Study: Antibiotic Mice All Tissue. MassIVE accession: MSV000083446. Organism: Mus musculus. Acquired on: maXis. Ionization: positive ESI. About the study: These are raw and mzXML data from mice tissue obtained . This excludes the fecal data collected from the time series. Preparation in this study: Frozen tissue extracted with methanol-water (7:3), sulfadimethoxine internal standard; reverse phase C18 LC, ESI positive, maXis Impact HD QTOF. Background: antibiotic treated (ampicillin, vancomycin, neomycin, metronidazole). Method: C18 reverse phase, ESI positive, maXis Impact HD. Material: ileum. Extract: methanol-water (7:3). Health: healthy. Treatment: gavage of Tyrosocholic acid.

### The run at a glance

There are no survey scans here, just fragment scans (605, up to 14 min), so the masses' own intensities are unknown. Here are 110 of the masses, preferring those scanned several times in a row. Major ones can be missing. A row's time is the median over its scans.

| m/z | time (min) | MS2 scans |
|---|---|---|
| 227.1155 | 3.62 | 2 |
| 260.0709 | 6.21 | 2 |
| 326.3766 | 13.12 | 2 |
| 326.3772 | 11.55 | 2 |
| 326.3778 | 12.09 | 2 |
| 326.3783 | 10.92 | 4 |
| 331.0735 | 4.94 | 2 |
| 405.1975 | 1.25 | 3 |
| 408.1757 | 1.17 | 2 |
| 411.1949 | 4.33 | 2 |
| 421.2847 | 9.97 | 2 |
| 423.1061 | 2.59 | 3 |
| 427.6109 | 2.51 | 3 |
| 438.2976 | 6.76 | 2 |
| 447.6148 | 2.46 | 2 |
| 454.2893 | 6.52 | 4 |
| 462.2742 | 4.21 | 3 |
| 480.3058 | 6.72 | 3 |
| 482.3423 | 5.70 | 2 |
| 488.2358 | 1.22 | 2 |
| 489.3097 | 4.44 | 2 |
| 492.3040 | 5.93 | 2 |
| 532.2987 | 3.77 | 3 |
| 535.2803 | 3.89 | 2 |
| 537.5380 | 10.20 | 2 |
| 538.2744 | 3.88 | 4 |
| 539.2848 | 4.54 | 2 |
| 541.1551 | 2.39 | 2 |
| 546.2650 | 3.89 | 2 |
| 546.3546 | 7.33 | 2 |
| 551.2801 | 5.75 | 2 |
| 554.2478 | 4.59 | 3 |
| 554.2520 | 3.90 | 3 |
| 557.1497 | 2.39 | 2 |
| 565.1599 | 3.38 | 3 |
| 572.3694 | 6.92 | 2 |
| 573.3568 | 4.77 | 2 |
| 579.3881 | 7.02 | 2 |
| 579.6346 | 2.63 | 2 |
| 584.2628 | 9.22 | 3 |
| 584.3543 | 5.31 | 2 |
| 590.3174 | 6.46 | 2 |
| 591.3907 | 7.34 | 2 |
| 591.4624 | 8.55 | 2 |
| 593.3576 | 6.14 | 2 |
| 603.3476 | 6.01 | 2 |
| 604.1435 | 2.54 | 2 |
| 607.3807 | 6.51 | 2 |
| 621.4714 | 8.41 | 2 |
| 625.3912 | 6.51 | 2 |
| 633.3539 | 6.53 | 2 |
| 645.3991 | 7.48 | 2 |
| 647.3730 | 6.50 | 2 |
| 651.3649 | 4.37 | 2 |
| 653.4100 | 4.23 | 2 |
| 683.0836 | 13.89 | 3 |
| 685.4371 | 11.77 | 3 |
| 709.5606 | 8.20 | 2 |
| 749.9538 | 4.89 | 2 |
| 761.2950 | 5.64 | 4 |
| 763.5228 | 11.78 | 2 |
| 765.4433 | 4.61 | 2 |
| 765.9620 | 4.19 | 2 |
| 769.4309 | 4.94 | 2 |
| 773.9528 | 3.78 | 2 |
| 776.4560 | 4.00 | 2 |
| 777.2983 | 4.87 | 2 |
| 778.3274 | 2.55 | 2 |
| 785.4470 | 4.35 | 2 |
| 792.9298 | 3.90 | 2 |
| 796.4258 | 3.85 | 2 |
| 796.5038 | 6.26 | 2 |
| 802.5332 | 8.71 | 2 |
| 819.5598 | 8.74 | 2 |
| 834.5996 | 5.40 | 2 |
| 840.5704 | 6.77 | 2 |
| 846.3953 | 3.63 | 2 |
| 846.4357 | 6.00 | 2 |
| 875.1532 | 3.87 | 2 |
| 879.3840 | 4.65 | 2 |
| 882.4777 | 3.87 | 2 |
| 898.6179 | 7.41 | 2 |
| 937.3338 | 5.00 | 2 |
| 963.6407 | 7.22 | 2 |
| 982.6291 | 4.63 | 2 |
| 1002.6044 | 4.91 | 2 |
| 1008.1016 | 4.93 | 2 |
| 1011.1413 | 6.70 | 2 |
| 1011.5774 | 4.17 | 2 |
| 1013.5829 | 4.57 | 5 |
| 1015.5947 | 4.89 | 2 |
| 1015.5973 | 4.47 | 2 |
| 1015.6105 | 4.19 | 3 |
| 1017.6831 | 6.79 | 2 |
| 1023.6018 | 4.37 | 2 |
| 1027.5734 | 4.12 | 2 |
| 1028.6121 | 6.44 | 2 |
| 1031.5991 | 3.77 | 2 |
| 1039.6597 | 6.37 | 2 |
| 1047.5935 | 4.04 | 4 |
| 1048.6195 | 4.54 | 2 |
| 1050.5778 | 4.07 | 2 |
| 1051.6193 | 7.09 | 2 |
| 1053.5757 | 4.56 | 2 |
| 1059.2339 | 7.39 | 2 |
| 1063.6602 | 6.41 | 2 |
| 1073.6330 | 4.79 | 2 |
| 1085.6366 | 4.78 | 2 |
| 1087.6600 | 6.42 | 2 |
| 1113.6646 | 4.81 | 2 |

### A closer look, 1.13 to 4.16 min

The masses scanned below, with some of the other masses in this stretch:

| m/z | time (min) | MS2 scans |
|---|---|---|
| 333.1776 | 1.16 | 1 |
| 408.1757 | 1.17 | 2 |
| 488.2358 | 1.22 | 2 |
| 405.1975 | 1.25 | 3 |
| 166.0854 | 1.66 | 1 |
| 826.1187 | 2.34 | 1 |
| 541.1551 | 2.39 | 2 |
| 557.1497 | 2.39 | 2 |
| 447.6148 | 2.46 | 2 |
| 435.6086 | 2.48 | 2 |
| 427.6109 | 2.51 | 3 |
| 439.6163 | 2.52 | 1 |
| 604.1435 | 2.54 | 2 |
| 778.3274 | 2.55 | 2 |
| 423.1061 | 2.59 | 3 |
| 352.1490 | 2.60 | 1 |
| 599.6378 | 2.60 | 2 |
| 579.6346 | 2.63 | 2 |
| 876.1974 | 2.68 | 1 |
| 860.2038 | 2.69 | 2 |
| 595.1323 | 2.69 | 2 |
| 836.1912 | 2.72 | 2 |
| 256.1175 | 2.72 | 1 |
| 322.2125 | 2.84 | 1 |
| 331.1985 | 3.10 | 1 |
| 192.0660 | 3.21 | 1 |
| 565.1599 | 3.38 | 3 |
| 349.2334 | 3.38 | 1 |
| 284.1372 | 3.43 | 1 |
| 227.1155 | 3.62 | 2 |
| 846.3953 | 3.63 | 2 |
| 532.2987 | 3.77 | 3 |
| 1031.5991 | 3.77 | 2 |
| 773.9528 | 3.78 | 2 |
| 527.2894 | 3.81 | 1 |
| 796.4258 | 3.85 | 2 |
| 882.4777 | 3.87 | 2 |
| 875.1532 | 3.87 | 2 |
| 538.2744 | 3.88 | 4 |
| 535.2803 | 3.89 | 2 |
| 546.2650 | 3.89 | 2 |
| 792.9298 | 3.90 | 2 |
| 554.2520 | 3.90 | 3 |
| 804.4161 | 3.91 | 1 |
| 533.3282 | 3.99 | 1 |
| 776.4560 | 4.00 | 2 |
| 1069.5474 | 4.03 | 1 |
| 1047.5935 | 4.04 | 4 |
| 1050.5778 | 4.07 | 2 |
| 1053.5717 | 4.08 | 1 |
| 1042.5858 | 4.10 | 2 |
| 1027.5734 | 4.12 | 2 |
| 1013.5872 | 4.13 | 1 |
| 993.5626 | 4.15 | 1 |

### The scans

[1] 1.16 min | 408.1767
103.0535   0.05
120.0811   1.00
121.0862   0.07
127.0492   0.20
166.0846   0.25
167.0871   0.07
Ion C19H26N3O7+, likely [M+H]+ of C19H25N3O7; structure open. Estimated probability 0.76.
Peak assignments: 103.0535: C8H7+; 120.0811: C8H10N+; 127.0492: C5H7N2O2+; 166.0846: C9H12NO2+

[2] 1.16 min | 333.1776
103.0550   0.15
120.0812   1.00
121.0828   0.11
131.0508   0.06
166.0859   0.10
Ion formula probably C13H25N4O6+. The call may need more than this one scan. Estimated probability 0.56.
Peak assignments: 103.0550: C8H7+; 120.0812: C8H10N+; 131.0508: C9H7O+; 166.0859: C9H12NO2+

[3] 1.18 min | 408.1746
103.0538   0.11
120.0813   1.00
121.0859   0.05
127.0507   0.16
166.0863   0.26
Ion C19H26N3O7+, likely [M+H]+ of C19H25N3O7; structure open. Estimated probability 0.76.
Peak assignments: 103.0538: C8H7+; 120.0813: C8H10N+; 127.0507: C5H7N2O2+; 166.0863: C9H12NO2+

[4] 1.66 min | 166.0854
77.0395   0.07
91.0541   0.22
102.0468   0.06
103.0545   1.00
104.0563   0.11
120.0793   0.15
[M+H]+ of C9H11NO2; best candidate, uncertain: Phenylalanine, NC(Cc1ccccc1)C(=O)O. Estimated probability 0.68.
Peak assignments: 77.0395: C6H5+ (C3H7NO2 lost); 91.0541: C7H7+ (C2H5NO2 lost); 103.0545: C8H7+ (CH5NO2 lost); 120.0793: C8H10N+ (CH2O2 lost)
Ranked candidates for C9H11NO2 [M+H]+: Phenylalanine, NC(Cc1ccccc1)C(=O)O: 0.68; none of these: 0.32

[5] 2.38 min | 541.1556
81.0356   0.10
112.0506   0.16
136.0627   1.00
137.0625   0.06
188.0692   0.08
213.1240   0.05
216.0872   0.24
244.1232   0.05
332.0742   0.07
Ion C19H26N8O9P+, likely [M+H]+ of C19H25N8O9P; structure open. Estimated probability 0.94. Class: Pyrimidine nucleotides.
Ranked candidates for C19H25N8O9P [M+H]+: dCpdA, N=c1ccn(C2CC(OP(=O)(O)OCC3OC(n4cnc5c(N)ncnc54)CC3O)C(CO)O2)c(O)n1: 0.18; dApdC, Nc1ccn(C2CC(O)C(COP(=O)(O)OC3CC(n4cnc5c(N)ncnc54)OC3CO)O2)c(=O)n1: 0.04; none of these: 0.78

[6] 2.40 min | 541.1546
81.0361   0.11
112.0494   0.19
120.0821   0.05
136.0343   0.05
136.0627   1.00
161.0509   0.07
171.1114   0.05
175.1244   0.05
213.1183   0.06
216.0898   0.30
Ion formula probably C19H26N8O9P+. Estimated probability 0.59.
Peak assignments: 112.0494: C4H6N3O+; 120.0821: C8H10N+
Ranked candidates for C19H25N8O9P [M+H]+: dCpdA, N=c1ccn(C2CC(OP(=O)(O)OCC3OC(n4cnc5c(N)ncnc54)CC3O)C(CO)O2)c(O)n1: 0.35; dApdC, Nc1ccn(C2CC(O)C(COP(=O)(O)OC3CC(n4cnc5c(N)ncnc54)OC3CO)O2)c(=O)n1: 0.09; none of these: 0.56

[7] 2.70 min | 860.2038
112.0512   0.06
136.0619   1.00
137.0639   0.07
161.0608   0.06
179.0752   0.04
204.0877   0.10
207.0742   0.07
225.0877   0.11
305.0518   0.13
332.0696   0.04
Ion C30H40N9O17P2+, likely [M+H]+ of C30H39N9O17P2; structure open. A better scan would help confirm this. Estimated probability 0.70.
Ranked candidates for C30H39N9O17P2 [M+H]+: Cc1cn(C2CC(O)C(COP(=O)(O)OC3CC(n4cc(C)c(=O)[nH]c4=O)OC3COP(=O)(O)OC3CC(n4cnc5c(N)ncnc54)OC3CO)O2)c(=O)[nH]c1=O: 0.22; Cc1cn(C2CC(O)C(COP(=O)(O)OC3CC(n4cnc5c(N)ncnc54)OC3COP(=O)(O)OC3CC(n4cc(C)c(=O)[nH]c4=O)OC3CO)O2)c(=O)[nH]c1=O: 0.07; Cc1cn(C2CC(OP(=O)(O)OCC3OC(n4cc(C)c(=O)[nH]c4=O)CC3OP(=O)(O)OCC3OC(n4cnc5c(N)ncnc54)CC3O)C(CO)O2)c(=O)[nH]c1=O: 0.06; Cc1cn(C2CC(O)C(COP(=O)(O)OC3CC(n4cnc5cnc(N)nc54)OC3COP(=O)(O)OC3CC(n4cc(C)c(=O)[nH]c4=O)OC3CO)O2)c(=O)[nH]c1=O: 0.05; none of these: 0.60

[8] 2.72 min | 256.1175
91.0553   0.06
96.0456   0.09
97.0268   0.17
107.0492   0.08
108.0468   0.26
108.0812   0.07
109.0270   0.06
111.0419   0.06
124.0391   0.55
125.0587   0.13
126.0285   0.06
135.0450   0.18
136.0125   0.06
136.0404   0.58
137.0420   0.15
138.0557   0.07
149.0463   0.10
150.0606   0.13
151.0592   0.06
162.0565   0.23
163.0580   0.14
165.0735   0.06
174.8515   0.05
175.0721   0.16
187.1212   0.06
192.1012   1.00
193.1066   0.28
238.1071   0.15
Ion formula probably C12H18NO5+. Estimated probability 0.55.
Peak assignments: 91.0553: C7H7+; 96.0456: C5H6NO+; 97.0268: C5H5O2+; 107.0492: C7H7O+; 108.0812: C7H10N+; 109.0270: C6H5O2+; 124.0391: C6H6NO2+; 125.0587: C7H9O2+; 135.0450: C8H7O2+; 136.0404: C7H6NO2+; 138.0557: C7H8NO2+; 151.0592: C5H11O5+; 162.0565: C9H8NO2+; 192.1012: C11H14NO2+ (CH2O2 + H2O lost); 238.1071: C12H16NO4+ (H2O lost)

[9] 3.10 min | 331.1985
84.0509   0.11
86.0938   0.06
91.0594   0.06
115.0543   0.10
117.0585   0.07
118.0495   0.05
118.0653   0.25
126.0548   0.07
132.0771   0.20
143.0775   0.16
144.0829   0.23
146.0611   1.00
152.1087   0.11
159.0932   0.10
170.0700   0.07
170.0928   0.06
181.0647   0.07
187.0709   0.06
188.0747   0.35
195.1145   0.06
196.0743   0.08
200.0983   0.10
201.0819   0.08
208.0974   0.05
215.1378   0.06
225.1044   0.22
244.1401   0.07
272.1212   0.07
Ion C19H27N2O3+, likely [M+H]+ of C19H26N2O3; structure open. Estimated probability 0.80.
Peak assignments: 115.0543: C9H7+; 118.0495: C4H8NO3+; 118.0653: C8H8N+; 126.0548: C6H8NO2+; 146.0611: C9H8NO+; 152.1087: C9H14NO+; 159.0932: C10H11N2+; 181.0647: C13H9O+; 208.0974: C11H14NO3+; 215.1378: C10H19N2O3+

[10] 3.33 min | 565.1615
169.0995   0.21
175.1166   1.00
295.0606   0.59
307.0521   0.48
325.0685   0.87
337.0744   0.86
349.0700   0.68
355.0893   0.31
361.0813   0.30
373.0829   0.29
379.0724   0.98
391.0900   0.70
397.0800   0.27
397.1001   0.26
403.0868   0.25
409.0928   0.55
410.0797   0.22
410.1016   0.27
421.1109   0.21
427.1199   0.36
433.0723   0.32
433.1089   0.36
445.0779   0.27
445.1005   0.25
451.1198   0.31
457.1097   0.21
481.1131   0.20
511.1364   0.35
Ion formula probably C26H29O14+. A better scan would help confirm this. Estimated probability 0.53.
Peak assignments: 169.0995: C13H13+; 295.0606: C17H11O5+; 325.0685: C18H13O6+; 355.0893: C12H19O12+; 391.0900: C15H19O12+; 397.0800: C17H17O11+; 397.1001: C14H21O13+; 403.0868: C16H19O12+; 409.0928: C15H21O13+; 421.1109: C20H21O10+; 427.1199: C19H23O11+; 433.0723: C20H17O11+; 433.1089: C21H21O10+; 445.0779: C21H17O11+; 445.1005: C18H21O13+; 451.1198: C21H23O11+; 457.1097: C23H21O10+; 481.1131: C25H21O10+
Ranked candidates for C26H28O14 [M+H]+: Isoschaftoside, O=c1cc(-c2ccc(O)cc2)oc2c(C3OC(CO)C(O)C(O)C3O)c(O)c(C3OCC(O)C(O)C3O)c(O)c12: 0.14; Schaftoside, O=c1cc(-c2ccc(O)cc2)oc2c(C3OCC(O)C(O)C3O)c(O)c(C3OC(CO)C(O)C(O)C3O)c(O)c12: 0.12; none of these: 0.74

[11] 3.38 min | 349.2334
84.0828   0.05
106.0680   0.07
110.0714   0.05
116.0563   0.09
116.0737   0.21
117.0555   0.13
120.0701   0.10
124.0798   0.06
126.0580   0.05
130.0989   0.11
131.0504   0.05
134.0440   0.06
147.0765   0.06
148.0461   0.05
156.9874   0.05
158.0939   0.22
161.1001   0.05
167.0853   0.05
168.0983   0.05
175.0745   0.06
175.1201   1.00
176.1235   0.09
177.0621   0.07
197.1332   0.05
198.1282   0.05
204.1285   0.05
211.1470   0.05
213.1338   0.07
Ion formula probably C12H29N8O4+. A better scan would help confirm this. Estimated probability 0.64.
Peak assignments: 110.0714: C5H8N3+; 117.0555: C5H9O3+; 134.0440: C4H8NO4+; 147.0765: C5H11N2O3+; 213.1338: C9H17N4O2+

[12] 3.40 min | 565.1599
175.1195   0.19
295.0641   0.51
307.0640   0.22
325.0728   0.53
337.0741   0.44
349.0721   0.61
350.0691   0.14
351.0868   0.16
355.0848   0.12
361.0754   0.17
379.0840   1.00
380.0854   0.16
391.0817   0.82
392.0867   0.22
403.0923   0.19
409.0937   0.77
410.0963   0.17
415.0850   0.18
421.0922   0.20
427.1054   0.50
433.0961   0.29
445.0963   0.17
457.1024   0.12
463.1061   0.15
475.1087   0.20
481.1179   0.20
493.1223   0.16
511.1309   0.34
Likely Isoschaftoside, O=c1cc(-c2ccc(O)cc2)oc2c(C3OC(CO)C(O)C(O)C3O)c(O)c(C3OCC(O)C(O)C3O)c(O)c12 or a close isomer (C26H28O14, [M+H]+). Estimated probability 0.85. Class: Flavonoids. A better scan would help confirm this.
Peak assignments: 295.0641: C10H15O10+; 307.0640: C11H15O10+; 351.0868: C20H15O6+; 361.0754: C14H17O11+; 379.0840: C14H19O12+; 409.0937: C15H21O13+; 421.0922: C23H17O8+; 457.1024: C19H21O13+; 475.1087: C19H23O14+ (C7H6 lost); 481.1179: C25H21O10+
Ranked candidates for C26H28O14 [M+H]+: Isoschaftoside, O=c1cc(-c2ccc(O)cc2)oc2c(C3OC(CO)C(O)C(O)C3O)c(O)c(C3OCC(O)C(O)C3O)c(O)c12: 0.26; Schaftoside, O=c1cc(-c2ccc(O)cc2)oc2c(C3OCC(O)C(O)C3O)c(O)c(C3OC(CO)C(O)C(O)C3O)c(O)c12: 0.22; Apigenin 6-C-glucoside 8-C-arabinoside, O=c1cc(-c2ccc(O)cc2)oc2c(C3OC(CO)C(O)C3O)c(O)c(C3OC(CO)C(O)C(O)C3O)c(O)c12: 0.03; none of these: 0.49

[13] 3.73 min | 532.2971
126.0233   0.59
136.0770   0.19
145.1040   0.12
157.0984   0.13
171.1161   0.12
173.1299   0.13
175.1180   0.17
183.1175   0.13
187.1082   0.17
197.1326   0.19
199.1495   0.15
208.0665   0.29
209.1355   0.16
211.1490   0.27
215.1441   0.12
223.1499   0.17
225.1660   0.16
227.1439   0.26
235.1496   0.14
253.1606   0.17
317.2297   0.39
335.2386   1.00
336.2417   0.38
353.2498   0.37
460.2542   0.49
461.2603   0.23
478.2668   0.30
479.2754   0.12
Ion formula probably C26H46NO8S+. Estimated probability 0.59.
Peak assignments: 126.0233: C2H8NO3S+; 136.0770: C8H10NO+; 145.1040: C8H17S+; 171.1161: C13H15+; 183.1175: C14H15+; 197.1326: C15H17+; 209.1355: C13H21S+; 460.2542: C26H38NO4S+; 478.2668: C26H40NO5S+ (3 H2O lost)

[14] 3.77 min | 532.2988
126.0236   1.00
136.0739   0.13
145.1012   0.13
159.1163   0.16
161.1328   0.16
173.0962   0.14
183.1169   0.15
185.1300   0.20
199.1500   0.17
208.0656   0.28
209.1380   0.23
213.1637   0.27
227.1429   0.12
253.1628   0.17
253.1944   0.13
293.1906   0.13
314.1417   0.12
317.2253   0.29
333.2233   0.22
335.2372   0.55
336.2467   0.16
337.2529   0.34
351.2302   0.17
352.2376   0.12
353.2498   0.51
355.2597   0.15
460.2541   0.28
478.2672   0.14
Ion formula probably C26H46NO8S+. Estimated probability 0.54. Class: Steroids and steroid derivatives.
Peak assignments: 126.0236: C2H8NO3S+; 136.0739: C8H10NO+; 145.1012: C11H13+; 159.1163: C12H15+; 161.1328: C12H17+; 173.0962: C12H13O+; 183.1169: C14H15+; 208.0656: C7H14NO4S+; 213.1637: C16H21+; 227.1429: C16H19O+; 253.1944: C19H25+; 293.1906: C18H29OS+; 314.1417: C15H24NO4S+; 317.2253: C24H29+; 351.2302: C24H31O2+; 355.2597: C24H35O2+; 460.2541: C26H38NO4S+; 478.2672: C26H40NO5S+ (3 H2O lost)
Ranked candidates for C26H45NO8S [M+H]+: CC(CCC(=O)NCCS(=O)(=O)O)C1CCC2(O)C3C(O)CC4CC(O)CC(O)C4(C)C3CCC12C: 0.07; CC(CCC(=O)NCCS(=O)(=O)O)C1CCC2C3C(O)CC4C(O)C(O)CCC4(C)C3CC(O)C12C: 0.06; none of these: 0.87

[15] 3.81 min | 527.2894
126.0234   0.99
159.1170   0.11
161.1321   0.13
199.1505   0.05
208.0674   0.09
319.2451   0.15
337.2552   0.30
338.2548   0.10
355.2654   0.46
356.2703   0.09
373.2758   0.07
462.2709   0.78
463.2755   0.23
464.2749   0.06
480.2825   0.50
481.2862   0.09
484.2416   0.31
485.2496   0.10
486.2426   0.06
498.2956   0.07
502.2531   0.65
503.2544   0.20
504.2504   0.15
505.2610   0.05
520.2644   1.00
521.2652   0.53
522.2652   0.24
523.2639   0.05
Ion formula probably C26H40N4NaO6+. Another ion of the same compound would help confirm this. Some main peaks are unassigned, so the spectrum may be mixed.

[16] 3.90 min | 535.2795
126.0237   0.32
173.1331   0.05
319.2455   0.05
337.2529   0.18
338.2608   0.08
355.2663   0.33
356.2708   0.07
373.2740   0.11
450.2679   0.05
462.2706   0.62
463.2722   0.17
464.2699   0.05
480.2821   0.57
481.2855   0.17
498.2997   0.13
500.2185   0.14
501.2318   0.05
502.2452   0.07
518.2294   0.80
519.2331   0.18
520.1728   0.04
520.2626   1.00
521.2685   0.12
Ion formula probably C26H39N4O8+. A better scan would help confirm this.

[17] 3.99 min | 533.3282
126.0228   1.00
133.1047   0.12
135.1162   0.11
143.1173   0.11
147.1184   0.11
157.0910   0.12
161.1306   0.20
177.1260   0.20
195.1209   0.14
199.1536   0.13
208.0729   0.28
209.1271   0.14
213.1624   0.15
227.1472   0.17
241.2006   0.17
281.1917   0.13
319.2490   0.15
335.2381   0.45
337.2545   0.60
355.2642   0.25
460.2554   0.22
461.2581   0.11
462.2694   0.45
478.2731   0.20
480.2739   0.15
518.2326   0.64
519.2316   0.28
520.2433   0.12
[M+NH4]+ of C26H45NO7S; a weak lead is Taurocholic acid, CC(CCC(=O)NCCS(=O)(=O)O)C1CCC2C3C(O)CC4CC(O)CCC4(C)C3CC(O)C12C or something close to it. Estimated probability 0.59. Class: Steroids and steroid derivatives.
Peak assignments: 126.0228: C2H8NO3S+; 133.1047: C7H17S+; 135.1162: C10H15+; 143.1173: C7H15N2O+; 161.1306: C12H17+; 177.1260: C12H17O+; 199.1536: C12H23S+; 209.1271: C11H17N2O2+; 213.1624: C16H21+; 227.1472: C13H23OS+; 241.2006: C15H29S+; 461.2581: C23H41O7S+ (C3H8N2 lost); 462.2694: C26H40NO4S+; 480.2739: C26H42NO5S+ (2 H2O + NH3 lost)

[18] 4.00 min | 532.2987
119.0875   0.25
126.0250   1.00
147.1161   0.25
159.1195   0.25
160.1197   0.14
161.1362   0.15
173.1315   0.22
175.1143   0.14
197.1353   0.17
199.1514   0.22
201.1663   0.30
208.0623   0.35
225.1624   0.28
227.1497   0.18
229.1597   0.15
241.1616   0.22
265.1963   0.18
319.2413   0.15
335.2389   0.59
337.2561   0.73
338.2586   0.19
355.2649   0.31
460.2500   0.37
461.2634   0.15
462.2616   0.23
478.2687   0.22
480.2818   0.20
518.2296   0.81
Ion formula probably C26H46NO8S+. Estimated probability 0.54. Class: Steroids and steroid derivatives.
Peak assignments: 119.0875: C6H15S+; 147.1161: C11H15+; 159.1195: C9H19S+; 161.1362: C9H21S+; 173.1315: C13H17+; 175.1143: C9H19OS+; 197.1353: C12H21S+; 199.1514: C12H23S+; 201.1663: C12H25S+; 225.1624: C17H21+; 241.1616: C14H25OS+; 319.2413: C24H31+; 460.2500: C26H38NO4S+

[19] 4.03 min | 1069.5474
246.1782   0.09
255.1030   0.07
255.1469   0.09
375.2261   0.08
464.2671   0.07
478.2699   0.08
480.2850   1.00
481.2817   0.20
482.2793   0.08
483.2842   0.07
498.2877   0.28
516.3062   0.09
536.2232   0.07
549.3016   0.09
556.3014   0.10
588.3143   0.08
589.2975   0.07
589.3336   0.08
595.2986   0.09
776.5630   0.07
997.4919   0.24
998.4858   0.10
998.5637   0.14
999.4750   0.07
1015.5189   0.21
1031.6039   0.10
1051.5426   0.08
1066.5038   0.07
Ion formula probably C52H90KN2O14S2+. Another ion of the same compound would help confirm this. Estimated probability 0.80.
Peak assignments: 997.4919: C48H82KN2O13S2+ (C4H8O lost); 998.4858: C52H81KNO11S2+; 1015.5189: C52H84KN2O11S2+ (3 H2O lost); 1051.5426: C52H88KN2O13S2+ (H2O lost)

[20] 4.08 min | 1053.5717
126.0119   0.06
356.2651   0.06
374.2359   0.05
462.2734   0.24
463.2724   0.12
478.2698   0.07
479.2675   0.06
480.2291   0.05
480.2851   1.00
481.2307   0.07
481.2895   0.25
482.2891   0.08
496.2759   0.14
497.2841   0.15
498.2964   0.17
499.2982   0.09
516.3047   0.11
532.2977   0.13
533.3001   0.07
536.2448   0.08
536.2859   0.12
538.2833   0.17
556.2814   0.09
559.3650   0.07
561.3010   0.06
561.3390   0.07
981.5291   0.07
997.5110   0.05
Ion formula C52H90N2NaO14S2+; adduct and structure open. A better scan would help confirm this. Estimated probability 0.93.
Peak assignments: 997.5110: C48H82N2NaO14S2+ (C4H8 lost)
Ranked candidates for C26H45NO7S [2M+Na]+: taurohyocholic acid, CC(CCC(=O)NCCS(=O)(=O)O)C1CCC2C3C(O)C(O)C4CC(O)CCC4(C)C3CCC12C: 0.08; Taurocholic acid, CC(CCC(=O)NCCS(=O)(=O)O)C1CCC2C3C(O)CC4CC(O)CCC4(C)C3CC(O)C12C: 0.03; none of these: 0.89

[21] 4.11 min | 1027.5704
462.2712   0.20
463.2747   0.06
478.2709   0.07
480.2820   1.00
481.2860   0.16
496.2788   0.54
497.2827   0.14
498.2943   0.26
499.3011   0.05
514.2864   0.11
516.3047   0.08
Ion formula probably C52H87N2O14S2+. Another ion of the same compound would help confirm this. Estimated probability 0.53.

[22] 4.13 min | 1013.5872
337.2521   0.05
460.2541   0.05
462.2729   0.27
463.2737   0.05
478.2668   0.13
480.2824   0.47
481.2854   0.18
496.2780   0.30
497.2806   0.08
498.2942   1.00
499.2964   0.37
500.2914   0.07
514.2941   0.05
Ion formula probably C52H89N2O13S2+. Another ion of the same compound would help confirm this. Estimated probability 0.68.

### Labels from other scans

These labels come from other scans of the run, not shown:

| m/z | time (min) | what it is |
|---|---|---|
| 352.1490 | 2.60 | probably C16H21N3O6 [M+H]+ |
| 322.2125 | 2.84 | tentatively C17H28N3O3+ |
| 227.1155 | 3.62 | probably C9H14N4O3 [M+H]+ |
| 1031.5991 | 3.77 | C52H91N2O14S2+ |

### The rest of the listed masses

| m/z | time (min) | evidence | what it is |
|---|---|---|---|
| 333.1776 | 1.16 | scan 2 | tentatively C13H25N4O6+ |
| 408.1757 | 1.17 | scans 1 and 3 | probably C19H25N3O7 [M+H]+ |
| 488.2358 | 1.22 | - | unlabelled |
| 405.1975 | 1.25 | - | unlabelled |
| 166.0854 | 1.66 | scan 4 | tentatively Phenylalanine, C9H11NO2 [M+H]+ |
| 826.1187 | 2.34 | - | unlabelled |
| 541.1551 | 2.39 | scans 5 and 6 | probably C19H25N8O9P [M+H]+ |
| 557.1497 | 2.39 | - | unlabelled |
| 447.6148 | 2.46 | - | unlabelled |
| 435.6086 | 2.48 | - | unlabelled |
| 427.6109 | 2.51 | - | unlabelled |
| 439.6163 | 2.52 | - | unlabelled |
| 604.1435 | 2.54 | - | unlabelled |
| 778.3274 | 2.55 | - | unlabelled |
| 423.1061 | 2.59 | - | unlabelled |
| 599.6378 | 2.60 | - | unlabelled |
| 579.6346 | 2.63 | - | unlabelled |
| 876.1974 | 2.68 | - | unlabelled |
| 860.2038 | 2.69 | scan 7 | probably C30H39N9O17P2 [M+H]+ |
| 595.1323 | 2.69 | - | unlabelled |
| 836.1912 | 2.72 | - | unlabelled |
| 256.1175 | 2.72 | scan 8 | tentatively C12H18NO5+ |
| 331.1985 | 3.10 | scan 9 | probably C19H26N2O3 [M+H]+ |
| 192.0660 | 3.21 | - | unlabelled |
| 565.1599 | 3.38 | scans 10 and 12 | likely Isoschaftoside or an isomer, C26H28O14 [M+H]+ |
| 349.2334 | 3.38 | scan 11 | tentatively C12H29N8O4+ |
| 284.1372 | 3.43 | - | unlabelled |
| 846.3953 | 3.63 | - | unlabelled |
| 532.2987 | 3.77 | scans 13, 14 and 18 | tentatively C26H46NO8S+ |
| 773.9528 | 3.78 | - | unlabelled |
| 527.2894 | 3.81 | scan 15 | tentatively C26H40N4NaO6+ (the spectrum may be mixed) |
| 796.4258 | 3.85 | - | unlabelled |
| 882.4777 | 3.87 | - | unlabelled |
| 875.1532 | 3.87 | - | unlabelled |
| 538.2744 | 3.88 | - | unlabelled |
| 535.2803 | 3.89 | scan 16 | tentatively C26H39N4O8+ |
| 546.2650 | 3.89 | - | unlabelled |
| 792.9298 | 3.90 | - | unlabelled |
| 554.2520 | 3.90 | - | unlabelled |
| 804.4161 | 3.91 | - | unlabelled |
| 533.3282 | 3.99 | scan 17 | tentatively Taurocholic acid or an isomer, C26H45NO7S [M+NH4]+ |
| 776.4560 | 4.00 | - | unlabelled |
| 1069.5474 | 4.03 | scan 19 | tentatively C52H90KN2O14S2+ |
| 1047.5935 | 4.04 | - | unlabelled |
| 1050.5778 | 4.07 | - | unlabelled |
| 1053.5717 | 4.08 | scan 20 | probably C52H90N2NaO14S2+ |
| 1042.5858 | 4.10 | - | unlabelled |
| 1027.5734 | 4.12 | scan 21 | tentatively C52H87N2O14S2+ |
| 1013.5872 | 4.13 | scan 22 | tentatively C52H89N2O13S2+ |
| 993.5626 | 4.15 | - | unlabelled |